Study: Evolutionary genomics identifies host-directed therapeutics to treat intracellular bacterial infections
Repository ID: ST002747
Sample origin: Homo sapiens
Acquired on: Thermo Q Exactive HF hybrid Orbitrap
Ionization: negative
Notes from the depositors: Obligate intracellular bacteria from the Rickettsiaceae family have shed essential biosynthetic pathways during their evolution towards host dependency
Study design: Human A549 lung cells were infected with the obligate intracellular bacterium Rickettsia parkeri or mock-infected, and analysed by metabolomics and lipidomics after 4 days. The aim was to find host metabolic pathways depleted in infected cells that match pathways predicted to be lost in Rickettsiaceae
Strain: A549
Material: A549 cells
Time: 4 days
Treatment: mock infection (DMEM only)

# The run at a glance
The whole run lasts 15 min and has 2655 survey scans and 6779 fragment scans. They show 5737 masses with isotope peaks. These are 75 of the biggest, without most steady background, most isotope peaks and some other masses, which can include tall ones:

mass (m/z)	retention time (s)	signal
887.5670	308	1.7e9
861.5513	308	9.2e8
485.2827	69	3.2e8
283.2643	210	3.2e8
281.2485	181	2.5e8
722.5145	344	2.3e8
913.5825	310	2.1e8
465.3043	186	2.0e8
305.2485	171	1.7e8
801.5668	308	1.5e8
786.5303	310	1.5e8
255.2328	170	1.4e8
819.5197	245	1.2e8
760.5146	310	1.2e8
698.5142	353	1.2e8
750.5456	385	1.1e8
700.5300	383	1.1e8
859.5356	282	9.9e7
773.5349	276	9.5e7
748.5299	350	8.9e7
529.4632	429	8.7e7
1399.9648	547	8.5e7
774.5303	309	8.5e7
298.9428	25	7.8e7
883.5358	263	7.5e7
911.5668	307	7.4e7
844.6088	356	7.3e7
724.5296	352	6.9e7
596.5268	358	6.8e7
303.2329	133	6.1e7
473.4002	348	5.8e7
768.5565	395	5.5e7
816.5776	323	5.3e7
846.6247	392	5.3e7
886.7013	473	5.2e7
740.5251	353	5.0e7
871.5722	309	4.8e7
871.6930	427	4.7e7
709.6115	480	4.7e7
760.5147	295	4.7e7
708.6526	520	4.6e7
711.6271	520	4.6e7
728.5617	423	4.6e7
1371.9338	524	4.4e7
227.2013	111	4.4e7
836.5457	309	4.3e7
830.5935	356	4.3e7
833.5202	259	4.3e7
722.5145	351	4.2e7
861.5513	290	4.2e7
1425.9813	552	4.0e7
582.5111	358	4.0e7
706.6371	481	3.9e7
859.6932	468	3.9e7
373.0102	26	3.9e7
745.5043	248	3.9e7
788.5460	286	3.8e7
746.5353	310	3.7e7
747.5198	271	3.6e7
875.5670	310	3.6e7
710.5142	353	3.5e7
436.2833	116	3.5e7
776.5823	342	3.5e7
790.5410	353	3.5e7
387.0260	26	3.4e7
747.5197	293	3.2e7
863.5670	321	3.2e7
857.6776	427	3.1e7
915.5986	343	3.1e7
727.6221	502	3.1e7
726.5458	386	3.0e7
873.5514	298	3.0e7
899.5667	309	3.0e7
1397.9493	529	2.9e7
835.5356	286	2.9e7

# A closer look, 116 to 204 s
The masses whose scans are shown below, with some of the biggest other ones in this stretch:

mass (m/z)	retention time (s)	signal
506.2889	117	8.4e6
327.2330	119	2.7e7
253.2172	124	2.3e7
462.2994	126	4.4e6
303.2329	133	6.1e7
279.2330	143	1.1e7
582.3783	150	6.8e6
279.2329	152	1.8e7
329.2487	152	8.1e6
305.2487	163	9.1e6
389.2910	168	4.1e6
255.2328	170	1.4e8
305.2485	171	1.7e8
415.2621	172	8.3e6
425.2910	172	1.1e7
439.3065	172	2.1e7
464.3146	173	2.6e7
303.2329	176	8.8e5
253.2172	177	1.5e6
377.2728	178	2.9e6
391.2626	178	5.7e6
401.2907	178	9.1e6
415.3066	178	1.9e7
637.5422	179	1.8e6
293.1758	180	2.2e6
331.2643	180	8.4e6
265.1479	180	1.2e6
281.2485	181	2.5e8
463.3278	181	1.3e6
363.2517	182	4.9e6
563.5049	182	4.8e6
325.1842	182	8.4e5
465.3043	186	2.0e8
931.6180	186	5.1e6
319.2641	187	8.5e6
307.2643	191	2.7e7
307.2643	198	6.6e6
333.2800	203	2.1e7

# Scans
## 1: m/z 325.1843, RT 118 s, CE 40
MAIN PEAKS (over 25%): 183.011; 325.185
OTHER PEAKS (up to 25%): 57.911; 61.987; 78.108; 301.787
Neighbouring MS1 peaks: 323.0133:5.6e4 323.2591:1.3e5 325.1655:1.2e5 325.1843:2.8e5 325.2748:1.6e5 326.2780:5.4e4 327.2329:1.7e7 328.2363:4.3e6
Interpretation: Best ion formula, uncertain: C18H29O3S-. This scan alone may not settle the call. The spectrum may be mixed.

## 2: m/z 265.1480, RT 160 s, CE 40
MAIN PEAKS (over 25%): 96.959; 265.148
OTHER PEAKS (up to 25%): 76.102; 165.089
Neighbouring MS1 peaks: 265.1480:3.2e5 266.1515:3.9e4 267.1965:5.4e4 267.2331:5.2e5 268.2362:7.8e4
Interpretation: Best ion formula, uncertain: C12H25O4S-.

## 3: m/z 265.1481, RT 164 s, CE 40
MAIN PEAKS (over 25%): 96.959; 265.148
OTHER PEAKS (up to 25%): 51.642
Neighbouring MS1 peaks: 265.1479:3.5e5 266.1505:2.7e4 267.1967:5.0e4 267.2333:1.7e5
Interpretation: [M-H]- of C12H26O4S; probably Dodecyl sulfate, CCCCCCCCCCCCOS(=O)(=O)O or a near isomer. Likely class: Organic sulfuric acids and derivatives. This scan alone may not settle the call.
Assigned peaks: m/z 96.959 HO4S-; m/z 265.148 C12H25O4S- precursor

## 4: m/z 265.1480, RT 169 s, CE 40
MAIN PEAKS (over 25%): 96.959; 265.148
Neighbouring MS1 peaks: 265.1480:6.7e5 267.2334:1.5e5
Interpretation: The ion is C12H25O4S-. This scan alone may not settle the call.

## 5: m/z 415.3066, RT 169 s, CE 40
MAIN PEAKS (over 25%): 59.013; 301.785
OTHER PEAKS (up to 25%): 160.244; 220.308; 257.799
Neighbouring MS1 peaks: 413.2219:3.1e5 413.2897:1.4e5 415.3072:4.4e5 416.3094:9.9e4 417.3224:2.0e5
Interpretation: Best ion formula, uncertain: C23H43O6-. This scan alone may not settle the call. Much of the strong signal is not assigned to this ion.

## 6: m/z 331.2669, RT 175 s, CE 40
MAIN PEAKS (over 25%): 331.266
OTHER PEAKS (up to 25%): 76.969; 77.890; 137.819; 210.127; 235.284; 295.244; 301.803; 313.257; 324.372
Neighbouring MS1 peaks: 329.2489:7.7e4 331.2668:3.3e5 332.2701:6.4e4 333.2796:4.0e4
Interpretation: Best ion formula, uncertain: C19H39O2S-. This scan alone may not settle the call.

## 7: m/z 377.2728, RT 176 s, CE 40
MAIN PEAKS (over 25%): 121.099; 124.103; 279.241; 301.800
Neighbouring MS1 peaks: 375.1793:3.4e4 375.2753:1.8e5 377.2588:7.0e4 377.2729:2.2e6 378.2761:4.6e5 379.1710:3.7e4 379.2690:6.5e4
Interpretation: Best ion formula, uncertain: C20H41O4S-. This ion alone may not settle the call. Much of the strong signal is not assigned to this ion.

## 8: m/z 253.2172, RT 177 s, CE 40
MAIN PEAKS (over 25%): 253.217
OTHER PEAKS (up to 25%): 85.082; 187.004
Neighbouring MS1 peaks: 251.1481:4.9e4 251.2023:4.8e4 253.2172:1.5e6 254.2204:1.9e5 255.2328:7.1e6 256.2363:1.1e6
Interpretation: Best ion formula, uncertain: C16H29O2-. This scan alone may not settle the call.

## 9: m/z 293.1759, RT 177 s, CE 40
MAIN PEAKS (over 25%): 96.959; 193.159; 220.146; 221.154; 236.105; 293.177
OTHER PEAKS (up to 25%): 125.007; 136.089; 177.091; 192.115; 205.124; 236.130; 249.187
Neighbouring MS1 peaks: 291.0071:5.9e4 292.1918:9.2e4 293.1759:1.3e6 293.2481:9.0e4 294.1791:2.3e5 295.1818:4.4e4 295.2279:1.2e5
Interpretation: Precursor ion composition C17H25O4-; no structure assigned.
Assigned peaks: m/z 136.089 C9H12O-•; m/z 177.091 C11H13O2-; m/z 192.115 C12H16O2-•; m/z 193.159 C13H21O-; m/z 205.124 C13H17O2- (C4H8O2 lost); m/z 220.146 C14H20O2-•; m/z 221.154 C14H21O2- (C3H4O2 lost); m/z 236.105 C13H16O4-•; m/z 249.187 C16H25O2- (CO2 lost); m/z 293.177 C17H25O4- precursor

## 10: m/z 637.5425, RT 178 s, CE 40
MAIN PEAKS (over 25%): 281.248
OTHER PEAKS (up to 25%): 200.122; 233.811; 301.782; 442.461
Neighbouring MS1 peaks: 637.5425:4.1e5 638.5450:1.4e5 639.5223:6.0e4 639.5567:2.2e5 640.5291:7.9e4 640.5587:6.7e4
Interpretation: The ion is C39H73O6-.
Assigned peaks: m/z 281.248 C18H33O2-

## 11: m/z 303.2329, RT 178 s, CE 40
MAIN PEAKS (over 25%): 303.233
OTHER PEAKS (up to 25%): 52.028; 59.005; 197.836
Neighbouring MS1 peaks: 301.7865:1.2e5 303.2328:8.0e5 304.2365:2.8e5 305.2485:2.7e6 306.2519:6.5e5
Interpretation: Best ion formula, uncertain: C20H31O2-. This scan alone may not settle the call.

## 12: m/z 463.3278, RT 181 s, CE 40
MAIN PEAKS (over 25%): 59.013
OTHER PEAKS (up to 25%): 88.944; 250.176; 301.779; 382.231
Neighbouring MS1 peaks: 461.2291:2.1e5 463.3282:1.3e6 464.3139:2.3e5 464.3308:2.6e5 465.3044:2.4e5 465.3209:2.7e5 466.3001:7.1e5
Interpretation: Best ion formula, uncertain: C24H47O8-. This scan alone may not settle the call.

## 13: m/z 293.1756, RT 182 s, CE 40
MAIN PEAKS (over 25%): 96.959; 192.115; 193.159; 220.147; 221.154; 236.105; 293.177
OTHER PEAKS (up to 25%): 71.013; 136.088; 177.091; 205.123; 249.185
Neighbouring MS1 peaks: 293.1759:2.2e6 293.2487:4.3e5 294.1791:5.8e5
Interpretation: Precursor ion composition C17H25O4-; no structure assigned.
Assigned peaks: m/z 136.088 C9H12O-•; m/z 177.091 C11H13O2-; m/z 192.115 C12H16O2-•; m/z 193.159 C13H21O-; m/z 205.123 C13H17O2- (C4H8O2 lost); m/z 220.147 C14H20O2-•; m/z 221.154 C14H21O2- (C3H4O2 lost); m/z 236.105 C13H16O4-•; m/z 249.185 C16H25O2- (CO2 lost); m/z 293.177 C17H25O4- precursor

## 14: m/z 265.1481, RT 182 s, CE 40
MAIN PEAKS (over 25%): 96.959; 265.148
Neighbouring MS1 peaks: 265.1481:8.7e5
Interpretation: Best ion formula, uncertain: C12H25O4S-.

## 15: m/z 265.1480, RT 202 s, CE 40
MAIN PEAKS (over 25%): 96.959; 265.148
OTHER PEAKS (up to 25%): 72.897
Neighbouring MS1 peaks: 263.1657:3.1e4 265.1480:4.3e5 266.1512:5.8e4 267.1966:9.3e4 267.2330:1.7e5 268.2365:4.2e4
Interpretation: Best ion formula, uncertain: C12H25O4S-.

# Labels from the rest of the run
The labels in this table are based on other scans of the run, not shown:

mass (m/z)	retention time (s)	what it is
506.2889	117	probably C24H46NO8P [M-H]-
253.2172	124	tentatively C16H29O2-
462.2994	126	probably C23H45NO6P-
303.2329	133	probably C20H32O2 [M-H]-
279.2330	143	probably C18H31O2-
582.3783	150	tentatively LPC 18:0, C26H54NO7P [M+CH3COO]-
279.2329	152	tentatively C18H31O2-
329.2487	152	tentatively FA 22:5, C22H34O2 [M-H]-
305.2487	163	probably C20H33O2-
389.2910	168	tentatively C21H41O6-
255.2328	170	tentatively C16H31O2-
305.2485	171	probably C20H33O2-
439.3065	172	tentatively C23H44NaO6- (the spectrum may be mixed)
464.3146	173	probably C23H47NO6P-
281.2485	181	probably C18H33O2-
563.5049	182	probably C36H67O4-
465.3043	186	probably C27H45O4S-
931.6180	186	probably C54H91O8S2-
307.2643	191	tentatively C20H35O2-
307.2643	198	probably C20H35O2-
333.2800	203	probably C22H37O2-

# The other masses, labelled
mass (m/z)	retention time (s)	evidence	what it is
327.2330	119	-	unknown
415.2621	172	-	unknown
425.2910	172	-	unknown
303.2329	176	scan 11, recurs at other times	tentatively C20H31O2- (perhaps background, or a peak's tail)
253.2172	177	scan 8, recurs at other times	tentatively C16H29O2- (perhaps background, or a peak's tail)
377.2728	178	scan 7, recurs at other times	tentatively C20H41O4S- (the spectrum may be mixed) (perhaps background, or a peak's tail)
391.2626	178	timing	probably [M+Cl]- of the molecule that gives 415.3066 (tentatively C21H40O4)
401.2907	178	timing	probably [M+HCOO]- of the molecule that gives 415.3066 (tentatively C21H40O4)
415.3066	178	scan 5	tentatively C23H43O6- (the spectrum may be mixed), which with 401.2907 and 391.2626 fits [M+CH3COO]- of C21H40O4
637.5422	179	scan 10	C39H73O6-
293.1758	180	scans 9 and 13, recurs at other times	C17H25O4- (perhaps background, or a peak's tail)
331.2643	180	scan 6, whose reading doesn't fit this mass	unknown
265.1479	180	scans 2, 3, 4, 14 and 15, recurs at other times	likely Dodecyl sulfate or an isomer, C12H26O4S [M-H]-, usually a lab contaminant (perhaps background, or a peak's tail)
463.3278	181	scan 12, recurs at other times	tentatively C24H47O8- (perhaps background, or a peak's tail)
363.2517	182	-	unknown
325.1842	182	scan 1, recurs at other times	tentatively C18H29O3S- (the spectrum may be mixed) (perhaps background, or a peak's tail)
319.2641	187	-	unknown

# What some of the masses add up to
- At 178 s, 3 masses probably come from one molecule, C21H40O4: 415.3066 [M+CH3COO]-, 401.2907 [M+HCOO]- and 391.2626 [M+Cl]-.